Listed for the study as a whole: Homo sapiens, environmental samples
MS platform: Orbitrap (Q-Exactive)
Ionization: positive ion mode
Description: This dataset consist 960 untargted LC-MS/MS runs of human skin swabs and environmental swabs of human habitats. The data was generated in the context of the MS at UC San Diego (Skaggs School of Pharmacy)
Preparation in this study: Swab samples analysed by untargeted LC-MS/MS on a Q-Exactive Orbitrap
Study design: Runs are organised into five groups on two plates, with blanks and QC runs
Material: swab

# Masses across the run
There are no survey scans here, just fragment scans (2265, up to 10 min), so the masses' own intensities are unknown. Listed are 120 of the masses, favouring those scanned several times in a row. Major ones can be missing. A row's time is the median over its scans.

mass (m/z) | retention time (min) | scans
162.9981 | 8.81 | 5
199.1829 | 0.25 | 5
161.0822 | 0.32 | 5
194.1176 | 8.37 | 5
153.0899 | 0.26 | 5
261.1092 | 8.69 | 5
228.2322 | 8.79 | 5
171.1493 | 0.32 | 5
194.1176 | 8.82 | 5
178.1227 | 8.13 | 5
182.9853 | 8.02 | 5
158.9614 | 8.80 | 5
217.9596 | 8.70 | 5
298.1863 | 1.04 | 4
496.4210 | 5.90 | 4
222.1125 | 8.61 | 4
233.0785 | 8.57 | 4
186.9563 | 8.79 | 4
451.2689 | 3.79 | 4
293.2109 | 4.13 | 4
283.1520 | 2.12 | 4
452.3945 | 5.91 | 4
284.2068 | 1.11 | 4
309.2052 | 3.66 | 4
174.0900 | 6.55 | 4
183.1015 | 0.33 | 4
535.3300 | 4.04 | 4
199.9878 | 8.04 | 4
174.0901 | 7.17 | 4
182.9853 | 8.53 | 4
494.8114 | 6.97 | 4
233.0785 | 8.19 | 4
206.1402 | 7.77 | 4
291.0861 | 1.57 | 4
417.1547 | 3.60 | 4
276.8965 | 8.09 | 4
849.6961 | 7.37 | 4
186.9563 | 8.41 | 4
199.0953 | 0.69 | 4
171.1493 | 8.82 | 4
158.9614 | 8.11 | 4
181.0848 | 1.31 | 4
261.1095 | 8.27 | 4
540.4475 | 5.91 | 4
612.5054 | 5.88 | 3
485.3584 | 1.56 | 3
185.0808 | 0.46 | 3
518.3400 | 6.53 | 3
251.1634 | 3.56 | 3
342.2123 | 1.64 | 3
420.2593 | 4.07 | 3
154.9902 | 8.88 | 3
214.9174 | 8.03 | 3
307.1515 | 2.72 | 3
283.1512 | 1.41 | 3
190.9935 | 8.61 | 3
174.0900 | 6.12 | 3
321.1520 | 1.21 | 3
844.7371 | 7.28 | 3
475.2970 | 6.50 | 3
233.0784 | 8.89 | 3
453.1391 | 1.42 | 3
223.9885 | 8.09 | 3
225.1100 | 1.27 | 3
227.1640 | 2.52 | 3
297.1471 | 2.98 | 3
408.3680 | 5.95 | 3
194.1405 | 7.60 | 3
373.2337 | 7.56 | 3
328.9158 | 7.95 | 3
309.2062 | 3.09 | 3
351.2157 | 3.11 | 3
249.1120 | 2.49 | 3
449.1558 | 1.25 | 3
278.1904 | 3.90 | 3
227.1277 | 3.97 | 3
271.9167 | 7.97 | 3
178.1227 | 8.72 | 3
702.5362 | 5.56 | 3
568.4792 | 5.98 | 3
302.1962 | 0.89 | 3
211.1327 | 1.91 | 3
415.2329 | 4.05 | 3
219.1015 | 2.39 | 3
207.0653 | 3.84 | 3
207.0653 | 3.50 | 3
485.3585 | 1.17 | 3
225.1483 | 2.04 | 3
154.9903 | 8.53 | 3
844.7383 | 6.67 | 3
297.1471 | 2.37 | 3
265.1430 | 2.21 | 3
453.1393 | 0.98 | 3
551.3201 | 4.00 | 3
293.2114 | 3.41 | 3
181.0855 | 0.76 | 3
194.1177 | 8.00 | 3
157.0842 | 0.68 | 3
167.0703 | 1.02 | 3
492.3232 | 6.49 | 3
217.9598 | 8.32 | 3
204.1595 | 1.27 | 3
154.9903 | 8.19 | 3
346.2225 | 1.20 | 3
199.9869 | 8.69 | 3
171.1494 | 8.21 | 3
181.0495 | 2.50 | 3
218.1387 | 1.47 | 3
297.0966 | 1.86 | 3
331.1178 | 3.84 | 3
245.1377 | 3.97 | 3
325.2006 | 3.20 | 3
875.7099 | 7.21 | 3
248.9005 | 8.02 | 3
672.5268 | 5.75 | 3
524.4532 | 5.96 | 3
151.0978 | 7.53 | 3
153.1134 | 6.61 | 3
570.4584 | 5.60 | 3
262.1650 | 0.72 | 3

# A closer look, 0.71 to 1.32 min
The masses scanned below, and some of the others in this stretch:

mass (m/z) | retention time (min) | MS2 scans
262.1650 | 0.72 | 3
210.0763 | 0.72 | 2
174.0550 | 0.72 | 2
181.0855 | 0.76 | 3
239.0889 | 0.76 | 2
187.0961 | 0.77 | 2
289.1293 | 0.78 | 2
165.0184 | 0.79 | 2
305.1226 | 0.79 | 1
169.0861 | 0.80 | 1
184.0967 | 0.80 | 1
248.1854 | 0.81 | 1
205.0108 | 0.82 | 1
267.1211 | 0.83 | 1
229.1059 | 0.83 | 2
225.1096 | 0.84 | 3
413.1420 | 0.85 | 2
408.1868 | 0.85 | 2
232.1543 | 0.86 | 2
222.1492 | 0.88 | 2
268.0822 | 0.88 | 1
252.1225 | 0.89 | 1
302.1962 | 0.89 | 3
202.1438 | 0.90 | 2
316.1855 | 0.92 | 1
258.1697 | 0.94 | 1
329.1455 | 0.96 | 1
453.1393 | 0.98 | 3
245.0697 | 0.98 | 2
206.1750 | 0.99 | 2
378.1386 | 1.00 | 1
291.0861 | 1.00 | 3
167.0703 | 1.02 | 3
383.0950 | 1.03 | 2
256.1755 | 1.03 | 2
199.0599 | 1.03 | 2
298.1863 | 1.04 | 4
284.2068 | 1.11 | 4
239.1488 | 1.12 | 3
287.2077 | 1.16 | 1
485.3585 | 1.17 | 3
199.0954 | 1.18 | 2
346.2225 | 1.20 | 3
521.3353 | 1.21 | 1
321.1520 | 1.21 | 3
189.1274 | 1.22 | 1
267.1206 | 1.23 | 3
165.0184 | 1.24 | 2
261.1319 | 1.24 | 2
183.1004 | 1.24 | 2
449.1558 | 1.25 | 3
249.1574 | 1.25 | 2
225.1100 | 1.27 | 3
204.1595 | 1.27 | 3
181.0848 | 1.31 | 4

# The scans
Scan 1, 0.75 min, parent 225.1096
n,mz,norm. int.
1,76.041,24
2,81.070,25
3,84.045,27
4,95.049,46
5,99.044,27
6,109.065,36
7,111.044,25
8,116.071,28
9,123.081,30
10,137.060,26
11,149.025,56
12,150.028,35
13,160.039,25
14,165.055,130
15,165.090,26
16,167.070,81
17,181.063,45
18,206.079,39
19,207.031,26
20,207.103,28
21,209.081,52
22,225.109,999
Ion formula probably C10H18NaO4+. A better scan would help confirm this.

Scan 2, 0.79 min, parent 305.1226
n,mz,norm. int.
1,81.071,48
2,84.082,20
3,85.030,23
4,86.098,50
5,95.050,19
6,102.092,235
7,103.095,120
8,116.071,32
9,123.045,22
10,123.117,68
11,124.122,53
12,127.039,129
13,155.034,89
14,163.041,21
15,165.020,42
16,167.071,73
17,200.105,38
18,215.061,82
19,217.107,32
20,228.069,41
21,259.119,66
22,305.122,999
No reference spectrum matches. Formula: undetermined. Fragments with one fitting formula: 167.071 C9H11O3+, 127.039 C6H7O3+, 102.092 C5H12NO+.

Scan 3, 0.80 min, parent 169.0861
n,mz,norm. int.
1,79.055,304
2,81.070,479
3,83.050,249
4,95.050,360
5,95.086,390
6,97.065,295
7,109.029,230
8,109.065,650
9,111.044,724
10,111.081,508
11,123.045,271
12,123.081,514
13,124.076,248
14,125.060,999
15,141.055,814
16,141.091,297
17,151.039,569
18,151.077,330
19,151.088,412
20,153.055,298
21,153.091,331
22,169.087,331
Ion formula C9H13O3+; adduct and structure open.
Peak assignments:
m/z 79.055 C6H7+ (loss of C3H6O3)
m/z 81.070 C6H9+ (loss of C3H4O3)
m/z 83.050 C5H7O+ (loss of C4H6O2)
m/z 95.050 C6H7O+ (loss of C3H6O2)
m/z 95.086 C7H11+ (loss of C2H2O3)
m/z 97.065 C6H9O+ (loss of C3H4O2)
m/z 109.029 C6H5O2+ (loss of C3H8O)
m/z 109.065 C7H9O+ (loss of C2H4O2)
m/z 111.044 C6H7O2+ (loss of C3H6O)
m/z 111.081 C7H11O+ (loss of C2H2O2)
m/z 123.045 C7H7O2+ (loss of C2H6O)
m/z 123.081 C8H11O+ (loss of CH2O2)
m/z 125.060 C7H9O2+ (loss of C2H4O)
m/z 141.055 C7H9O3+ (loss of C2H4)
m/z 141.091 C8H13O2+ (loss of CO)
m/z 153.055 C8H9O3+ (loss of CH4)
m/z 169.087 C9H13O3+ precursor

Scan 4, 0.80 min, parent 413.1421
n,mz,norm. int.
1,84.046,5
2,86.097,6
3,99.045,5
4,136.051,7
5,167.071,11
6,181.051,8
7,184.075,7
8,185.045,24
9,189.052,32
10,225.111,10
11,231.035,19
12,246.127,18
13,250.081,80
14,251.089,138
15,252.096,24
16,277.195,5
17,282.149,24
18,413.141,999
[M+Na]+ of C17H26O10; a weak lead is COc1cc(CC(O)CO)cc(OC)c1OC1OC(CO)C(O)C(O)C1O or something close to it.
Peak assignments:
m/z 167.071 C9H11O3+
m/z 185.045 C8H9O5+
m/z 189.052 C9H10NaO3+
m/z 250.081 C11H15NaO5+•
m/z 251.089 C11H16NaO5+
m/z 413.141 C17H26NaO10+ precursor

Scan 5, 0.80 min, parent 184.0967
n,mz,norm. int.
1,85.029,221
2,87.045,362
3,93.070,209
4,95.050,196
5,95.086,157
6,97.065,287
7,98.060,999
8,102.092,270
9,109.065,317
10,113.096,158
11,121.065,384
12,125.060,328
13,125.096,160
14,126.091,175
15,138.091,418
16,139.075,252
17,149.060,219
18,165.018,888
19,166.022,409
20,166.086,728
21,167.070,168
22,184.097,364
Ion formula C9H14NO3+; adduct and structure open.
Peak assignments:
m/z 85.029 C4H5O2+ (loss of C5H9NO)
m/z 87.045 C4H7O2+ (loss of C5H7NO)
m/z 93.070 C7H9+ (loss of C2H5NO3)
m/z 95.050 C6H7O+ (loss of C3H7NO2)
m/z 95.086 C7H11+ (loss of C2H3NO3)
m/z 97.065 C6H9O+ (loss of C3H5NO2)
m/z 98.060 C5H8NO+ (loss of C4H6O2)
m/z 102.092 C5H12NO+ (loss of C4H2O2)
m/z 109.065 C7H9O+ (loss of C2H5NO2)
m/z 113.096 C7H13O+ (loss of C2HNO2)
m/z 121.065 C8H9O+ (loss of CH5NO2)
m/z 125.060 C7H9O2+ (loss of C2H5NO)
m/z 125.096 C8H13O+ (loss of CHNO2)
m/z 126.091 C7H12NO+ (loss of C2H2O2)
m/z 138.091 C8H12NO+ (loss of CH2O2)
m/z 139.075 C8H11O2+ (loss of CH3NO)
m/z 149.060 C9H9O2+ (loss of H2O + NH3)
m/z 166.086 C9H12NO2+ (loss of H2O)
m/z 167.070 C9H11O3+ (loss of NH3)
m/z 184.097 C9H14NO3+ precursor

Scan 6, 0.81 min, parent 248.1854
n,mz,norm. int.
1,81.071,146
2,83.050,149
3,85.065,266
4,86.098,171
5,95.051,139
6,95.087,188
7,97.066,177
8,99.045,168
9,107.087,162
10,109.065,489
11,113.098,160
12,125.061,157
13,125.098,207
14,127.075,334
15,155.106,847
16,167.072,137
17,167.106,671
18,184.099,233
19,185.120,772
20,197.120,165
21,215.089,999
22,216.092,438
Ion formula probably C12H26NO4+. A better scan would help confirm this.

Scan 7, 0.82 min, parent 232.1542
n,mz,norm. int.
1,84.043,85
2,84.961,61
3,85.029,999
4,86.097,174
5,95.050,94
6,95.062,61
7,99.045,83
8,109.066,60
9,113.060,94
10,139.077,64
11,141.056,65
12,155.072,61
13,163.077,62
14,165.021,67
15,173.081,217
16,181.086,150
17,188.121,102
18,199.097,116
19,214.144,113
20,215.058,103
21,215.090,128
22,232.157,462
Ion formula C11H22NO4+; adduct and structure open.
Peak assignments:
m/z 85.029 C4H5O2+
m/z 86.097 C5H12N+
m/z 95.050 C6H7O+
m/z 99.045 C5H7O2+
m/z 113.060 C6H9O2+
m/z 173.081 C8H13O4+ (loss of C3H9N)
m/z 214.144 C11H20NO3+ (loss of H2O)

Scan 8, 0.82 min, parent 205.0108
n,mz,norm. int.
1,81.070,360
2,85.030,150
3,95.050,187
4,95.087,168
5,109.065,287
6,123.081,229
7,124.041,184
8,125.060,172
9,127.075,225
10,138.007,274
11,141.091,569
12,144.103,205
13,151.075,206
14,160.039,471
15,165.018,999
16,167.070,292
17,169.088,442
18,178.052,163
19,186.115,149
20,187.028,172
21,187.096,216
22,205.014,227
Ion formula C8H6NaO5+; adduct and structure open. This ion alone may not settle the call. Much of the strong signal is not assigned to this ion.

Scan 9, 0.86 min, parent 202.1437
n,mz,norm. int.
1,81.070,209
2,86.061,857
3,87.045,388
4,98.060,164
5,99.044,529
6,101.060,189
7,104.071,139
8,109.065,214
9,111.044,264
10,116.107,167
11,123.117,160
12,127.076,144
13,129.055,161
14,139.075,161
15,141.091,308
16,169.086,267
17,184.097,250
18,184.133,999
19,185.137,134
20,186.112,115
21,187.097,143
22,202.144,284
Ion C10H20NO3+, likely [M+H]+ of C10H19NO3; structure open.
Peak assignments:
m/z 81.070 C6H9+
m/z 86.061 C4H8NO+
m/z 87.045 C4H7O2+
m/z 98.060 C5H8NO+
m/z 99.044 C5H7O2+
m/z 101.060 C5H9O2+
m/z 104.071 C4H10NO2+ (loss of C6H10O)
m/z 109.065 C7H9O+
m/z 111.044 C6H7O2+
m/z 116.107 C6H14NO+ (loss of C4H6O2)
m/z 123.117 C9H15+ (loss of CH5NO3)
m/z 127.076 C7H11O2+ (loss of C3H9NO)
m/z 129.055 C6H9O3+ (loss of C4H11N)
m/z 139.075 C8H11O2+
m/z 141.091 C8H13O2+ (loss of C2H7NO)
m/z 184.133 C10H18NO2+ (loss of H2O)
m/z 186.112 C9H16NO3+ (loss of CH4)
m/z 202.144 C10H20NO3+ precursor

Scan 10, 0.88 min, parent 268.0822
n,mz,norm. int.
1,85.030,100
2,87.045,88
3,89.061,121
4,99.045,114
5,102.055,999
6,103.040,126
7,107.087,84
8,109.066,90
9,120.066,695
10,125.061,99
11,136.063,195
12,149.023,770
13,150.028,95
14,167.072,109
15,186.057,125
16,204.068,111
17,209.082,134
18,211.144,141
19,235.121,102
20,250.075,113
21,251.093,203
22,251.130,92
Ion C12H14NO6+, likely [M+H]+ of C12H13NO6; structure open.
Possible structures for C12H13NO6 [M+H]+ (probability):
NC(CCOC(=O)c1ccccc1C(=O)O)C(=O)O (in silico), p=0.10
CC(O)C(NC(=O)c1ccccc1C(=O)O)C(=O)O, p=0.09
other, p=0.81
Peak assignments:
m/z 102.055 C4H8NO2+
m/z 120.066 C4H10NO3+
m/z 149.023 C8H5O3+
m/z 209.082 C11H13O4+ (loss of CHNO2)

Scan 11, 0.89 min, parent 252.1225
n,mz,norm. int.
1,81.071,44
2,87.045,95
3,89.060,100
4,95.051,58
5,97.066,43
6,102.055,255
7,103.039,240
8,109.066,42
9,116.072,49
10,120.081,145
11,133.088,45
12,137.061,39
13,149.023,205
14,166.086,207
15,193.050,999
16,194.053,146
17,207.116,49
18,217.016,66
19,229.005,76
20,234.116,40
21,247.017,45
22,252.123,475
Ion formula C13H18NO4+; adduct and structure open.
Peak assignments:
m/z 87.045 C4H7O2+
m/z 89.060 C4H9O2+
m/z 102.055 C4H8NO2+
m/z 103.039 C4H7O3+
m/z 120.081 C8H10N+
m/z 149.023 C8H5O3+
m/z 166.086 C9H12NO2+ (loss of C4H6O2)
m/z 193.050 C10H9O4+ (loss of C3H9N)
m/z 252.123 C13H18NO4+ precursor

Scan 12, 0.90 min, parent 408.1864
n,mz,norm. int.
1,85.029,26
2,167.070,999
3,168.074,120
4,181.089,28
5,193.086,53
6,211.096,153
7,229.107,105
Elutes with scan 4, and the two masses fit one molecule, C17H26O10, as [M+Na]+ there and [M+NH4]+ here. [M+NH4]+ of C17H26O10; a weak lead is COc1cc(CC(O)CO)cc(OC)c1OC1OC(CO)C(O)C(O)C1O or something close to it.
Peak assignments:
m/z 167.070 C9H11O3+
m/z 193.086 C11H13O3+
m/z 211.096 C11H15O4+
m/z 229.107 C11H17O5+

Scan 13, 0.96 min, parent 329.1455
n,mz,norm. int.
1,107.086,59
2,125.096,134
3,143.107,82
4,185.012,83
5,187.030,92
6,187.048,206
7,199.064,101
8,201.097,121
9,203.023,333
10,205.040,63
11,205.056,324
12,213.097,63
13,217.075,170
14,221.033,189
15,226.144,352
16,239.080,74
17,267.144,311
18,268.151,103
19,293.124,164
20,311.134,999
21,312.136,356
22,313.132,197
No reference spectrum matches. Formula: undetermined. Mass differences fit H2O to 311.134, 2 H2O to 293.124. Fragments with one fitting formula: 143.107 C8H15O2+, 125.096 C8H13O+, 107.086 C8H11+.

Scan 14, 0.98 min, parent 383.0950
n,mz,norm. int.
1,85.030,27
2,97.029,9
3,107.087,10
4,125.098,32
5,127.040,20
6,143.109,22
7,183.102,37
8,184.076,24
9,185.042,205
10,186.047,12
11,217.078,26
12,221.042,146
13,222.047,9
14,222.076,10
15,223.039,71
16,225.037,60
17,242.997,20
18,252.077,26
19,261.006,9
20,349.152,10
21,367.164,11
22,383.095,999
Ion C15H20NaO10+, likely [M+Na]+ of C15H20O10; structure open.
Possible structures for C15H20O10 [M+Na]+ (probability):
Glucosyringic acid, COc1cc(C(=O)O)cc(OC)c1OC1OC(CO)C(O)C(O)C1O, p=0.06
Benzoic acid + 1O, 2MeO, O-Hex, COc1cc(C(=O)OC2OC(CO)C(O)C(O)C2O)cc(OC)c1O, p=0.06
other, p=0.88
Peak assignments:
m/z 97.029 C5H5O2+
m/z 183.102 C10H15O3+
m/z 185.042 C6H10NaO5+
m/z 221.042 C9H10NaO5+
m/z 225.037 C8H10NaO6+
m/z 383.095 C15H20NaO10+ precursor

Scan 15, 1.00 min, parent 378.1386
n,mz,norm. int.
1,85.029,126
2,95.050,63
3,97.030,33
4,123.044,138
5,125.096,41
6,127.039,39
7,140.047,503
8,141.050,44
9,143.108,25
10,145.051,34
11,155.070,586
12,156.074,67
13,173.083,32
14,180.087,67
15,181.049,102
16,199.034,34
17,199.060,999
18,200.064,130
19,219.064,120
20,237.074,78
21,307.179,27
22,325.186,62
Appears at about the same time as scan 14, and the two masses fit one molecule, C15H20O10, as [M+Na]+ there and [M+NH4]+ here. Glucosyringic acid, COc1cc(C(=O)O)cc(OC)c1OC1OC(CO)C(O)C(O)C1O or a close isomer (C15H20O10, [M+NH4]+). Class: Tannins.
Possible structures for C15H20O10 [M+NH4]+ (probability):
Glucosyringic acid, COc1cc(C(=O)O)cc(OC)c1OC1OC(CO)C(O)C(O)C1O, p=0.40
Benzoic acid + 1O, 2MeO, O-Hex, COc1cc(C(=O)OC2OC(CO)C(O)C(O)C2O)cc(OC)c1O, p=0.12
other, p=0.48
Peak assignments:
m/z 85.029 C4H5O2+
m/z 95.050 C6H7O+
m/z 123.044 C7H7O2+
m/z 125.096 C8H13O+
m/z 140.047 C7H8O3+•
m/z 155.070 C8H11O3+
m/z 180.087 C6H14NO5+
m/z 181.049 C9H9O4+
m/z 199.060 C9H11O5+

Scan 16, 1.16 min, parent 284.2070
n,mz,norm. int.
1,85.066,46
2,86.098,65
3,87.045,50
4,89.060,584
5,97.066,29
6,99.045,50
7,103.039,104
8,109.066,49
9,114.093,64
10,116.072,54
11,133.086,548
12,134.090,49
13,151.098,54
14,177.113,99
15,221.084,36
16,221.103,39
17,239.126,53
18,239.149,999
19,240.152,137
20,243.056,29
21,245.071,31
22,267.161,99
Ion C12H30NO6+, likely [M+NH4]+ of C12H26O6; structure open. A better scan would help confirm this.
Peak assignments:
m/z 89.060 C4H9O2+
m/z 103.039 C4H7O3+
m/z 133.086 C6H13O3+
m/z 239.149 C10H23O6+ (loss of C2H7N)

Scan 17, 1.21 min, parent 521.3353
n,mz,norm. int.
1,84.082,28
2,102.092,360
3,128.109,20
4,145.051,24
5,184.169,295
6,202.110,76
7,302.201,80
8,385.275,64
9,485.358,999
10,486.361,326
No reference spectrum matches. Formula: undetermined. Mass differences fit HCl to 485.358. Fragments with one fitting formula: 102.092 C5H12NO+.

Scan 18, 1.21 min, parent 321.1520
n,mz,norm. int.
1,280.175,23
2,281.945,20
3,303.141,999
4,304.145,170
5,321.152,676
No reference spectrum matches. Ranked ion formulas (unconfirmed): C18H25O3S+, score 0.21. Mass differences fit H2O to 303.141.

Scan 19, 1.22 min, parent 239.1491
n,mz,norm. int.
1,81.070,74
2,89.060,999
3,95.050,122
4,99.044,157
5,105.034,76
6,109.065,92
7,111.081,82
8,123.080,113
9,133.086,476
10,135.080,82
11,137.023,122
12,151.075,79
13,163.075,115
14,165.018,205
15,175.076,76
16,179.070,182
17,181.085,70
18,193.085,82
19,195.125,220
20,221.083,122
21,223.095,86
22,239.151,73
[M+H]+ of C10H22O6; a weak lead is pentaethylene glycol, OCCOCCOCCOCCOCCO or something close to it.
Possible structures for C10H22O6 [M+H]+ (probability):
pentaethylene glycol, OCCOCCOCCOCCOCCO, p=0.43
other, p=0.57
Peak assignments:
m/z 81.070 C6H9+
m/z 89.060 C4H9O2+
m/z 95.050 C6H7O+
m/z 99.044 C5H7O2+
m/z 105.034 C7H5O+
m/z 109.065 C7H9O+
m/z 111.081 C7H11O+
m/z 123.080 C8H11O+
m/z 133.086 C6H13O3+
m/z 135.080 C9H11O+
m/z 151.075 C9H11O2+
m/z 239.151 C10H23O6+ precursor

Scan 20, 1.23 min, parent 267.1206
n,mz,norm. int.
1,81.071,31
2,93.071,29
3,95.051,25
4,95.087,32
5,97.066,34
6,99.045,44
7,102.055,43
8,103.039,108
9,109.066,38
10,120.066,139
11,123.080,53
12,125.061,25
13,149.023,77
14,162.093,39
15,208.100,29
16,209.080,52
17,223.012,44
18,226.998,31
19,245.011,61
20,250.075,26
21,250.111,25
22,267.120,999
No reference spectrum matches. Formula: undetermined. Fragments with one fitting formula: 123.080 C8H11O+, 120.066 C4H10NO3+, 103.039 C4H7O3+, 102.055 C4H8NO2+, 99.045 C5H7O2+.

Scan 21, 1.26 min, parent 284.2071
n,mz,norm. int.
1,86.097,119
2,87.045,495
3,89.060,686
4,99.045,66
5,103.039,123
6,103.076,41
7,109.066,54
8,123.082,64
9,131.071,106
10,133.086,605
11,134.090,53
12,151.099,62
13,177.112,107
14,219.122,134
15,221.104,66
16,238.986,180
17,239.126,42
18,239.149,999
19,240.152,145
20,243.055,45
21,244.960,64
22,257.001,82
Ion formula probably C12H30NO6+.
Possible structures for C12H26O6 [M+NH4]+ (probability):
3,6,9,12,15-Pentaoxaheptadecan-1-ol, CCOCCOCCOCCOCCOCCO, p=0.18
CCOC(COCCOCCOCCO)OCC (in silico), p=0.03
other, p=0.79
Peak assignments:
m/z 87.045 C4H7O2+
m/z 89.060 C4H9O2+
m/z 103.039 C4H7O3+
m/z 103.076 C5H11O2+
m/z 131.071 C6H11O3+
m/z 133.086 C6H13O3+
m/z 239.149 C10H23O6+ (loss of C2H7N)

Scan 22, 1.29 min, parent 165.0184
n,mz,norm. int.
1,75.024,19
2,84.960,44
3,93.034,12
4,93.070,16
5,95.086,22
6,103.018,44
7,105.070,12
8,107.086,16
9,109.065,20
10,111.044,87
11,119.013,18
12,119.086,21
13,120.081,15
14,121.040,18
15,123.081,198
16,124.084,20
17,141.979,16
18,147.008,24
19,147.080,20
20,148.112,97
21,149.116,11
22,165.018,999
Ion formula probably C8H5O4+. May be an in-source fragment.

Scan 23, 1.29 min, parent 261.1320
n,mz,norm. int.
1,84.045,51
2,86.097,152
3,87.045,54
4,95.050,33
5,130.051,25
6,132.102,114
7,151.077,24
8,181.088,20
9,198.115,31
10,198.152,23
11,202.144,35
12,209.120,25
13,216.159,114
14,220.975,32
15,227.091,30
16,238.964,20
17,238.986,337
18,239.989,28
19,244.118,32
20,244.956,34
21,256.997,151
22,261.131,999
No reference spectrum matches. Formula: undetermined. Fragments with one fitting formula: 132.102 C6H14NO2+, 95.050 C6H7O+, 87.045 C4H7O2+, 86.097 C5H12N+, 84.045 C4H6NO+.

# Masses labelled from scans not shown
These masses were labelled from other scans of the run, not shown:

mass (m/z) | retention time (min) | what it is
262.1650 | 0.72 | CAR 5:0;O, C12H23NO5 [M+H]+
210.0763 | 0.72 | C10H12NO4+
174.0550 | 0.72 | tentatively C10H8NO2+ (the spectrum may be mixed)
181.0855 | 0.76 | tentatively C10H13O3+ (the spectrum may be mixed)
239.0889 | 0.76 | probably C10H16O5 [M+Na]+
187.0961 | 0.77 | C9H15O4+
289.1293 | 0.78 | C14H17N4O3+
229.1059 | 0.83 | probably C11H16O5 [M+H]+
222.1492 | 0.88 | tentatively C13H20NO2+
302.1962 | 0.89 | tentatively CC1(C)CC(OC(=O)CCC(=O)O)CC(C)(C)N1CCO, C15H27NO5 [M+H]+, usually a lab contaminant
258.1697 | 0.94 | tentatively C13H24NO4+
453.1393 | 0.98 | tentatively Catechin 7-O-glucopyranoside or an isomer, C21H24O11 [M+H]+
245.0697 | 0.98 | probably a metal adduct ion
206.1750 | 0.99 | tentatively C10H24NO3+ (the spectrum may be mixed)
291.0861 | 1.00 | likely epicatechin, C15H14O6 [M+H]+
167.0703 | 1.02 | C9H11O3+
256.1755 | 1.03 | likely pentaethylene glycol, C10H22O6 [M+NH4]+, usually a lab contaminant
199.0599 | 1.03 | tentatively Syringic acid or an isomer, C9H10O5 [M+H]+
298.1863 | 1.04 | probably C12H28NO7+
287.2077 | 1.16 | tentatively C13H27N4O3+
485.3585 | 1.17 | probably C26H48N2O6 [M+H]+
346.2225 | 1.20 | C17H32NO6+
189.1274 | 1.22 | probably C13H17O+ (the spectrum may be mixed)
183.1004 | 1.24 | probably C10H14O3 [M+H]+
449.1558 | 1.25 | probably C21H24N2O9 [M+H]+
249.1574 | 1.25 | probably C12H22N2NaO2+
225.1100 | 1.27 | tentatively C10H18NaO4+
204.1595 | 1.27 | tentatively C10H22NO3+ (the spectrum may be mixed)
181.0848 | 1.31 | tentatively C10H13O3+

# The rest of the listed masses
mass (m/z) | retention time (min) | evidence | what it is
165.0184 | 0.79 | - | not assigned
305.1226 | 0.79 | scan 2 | not assigned
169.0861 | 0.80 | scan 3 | C9H13O3+
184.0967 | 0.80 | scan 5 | C9H14NO3+
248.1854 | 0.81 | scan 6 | tentatively C12H26NO4+
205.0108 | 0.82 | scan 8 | probably C8H6NaO5+ (the spectrum may be mixed)
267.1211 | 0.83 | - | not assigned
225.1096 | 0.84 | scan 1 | tentatively C10H18NaO4+
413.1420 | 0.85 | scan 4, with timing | probably [M+Na]+ of the molecule that gives 408.1868 (tentatively COc1cc(CC(O)CO)cc(OC)c1OC1OC(CO)C(O)C(O)C1O or an isomer)
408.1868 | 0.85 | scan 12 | tentatively COc1cc(CC(O)CO)cc(OC)c1OC1OC(CO)C(O)C(O)C1O or an isomer, C17H26O10 [M+NH4]+
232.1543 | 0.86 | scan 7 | C11H22NO4+
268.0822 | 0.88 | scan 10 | probably C12H13NO6 [M+H]+
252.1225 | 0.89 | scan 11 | C13H18NO4+
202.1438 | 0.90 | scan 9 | probably C10H19NO3 [M+H]+
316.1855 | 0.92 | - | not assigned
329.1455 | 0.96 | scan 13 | not assigned
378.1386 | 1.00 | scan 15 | Glucosyringic acid or an isomer, C15H20O10 [M+NH4]+
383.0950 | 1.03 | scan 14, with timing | probably [M+Na]+ of the molecule that gives 378.1386 (Glucosyringic acid or an isomer)
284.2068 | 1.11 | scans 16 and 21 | probably C12H26O6 [M+NH4]+
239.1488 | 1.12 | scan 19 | tentatively pentaethylene glycol or an isomer, C10H22O6 [M+H]+, usually a lab contaminant
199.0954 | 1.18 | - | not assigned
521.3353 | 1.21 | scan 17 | not assigned
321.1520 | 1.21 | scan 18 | not assigned
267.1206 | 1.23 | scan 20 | not assigned
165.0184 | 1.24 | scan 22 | tentatively C8H5O4+
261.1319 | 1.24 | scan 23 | not assigned

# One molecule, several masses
- At 0.85 min, 2 masses probably come from one molecule, tentatively COc1cc(CC(O)CO)cc(OC)c1OC1OC(CO)C(O)C(O)C1O or an isomer (C17H26O10): 408.1868 [M+NH4]+ and 413.1420 [M+Na]+.
- At 1.00 min, 2 masses probably come from one molecule, Glucosyringic acid or an isomer (C15H20O10): 378.1386 [M+NH4]+ and 383.0950 [M+Na]+.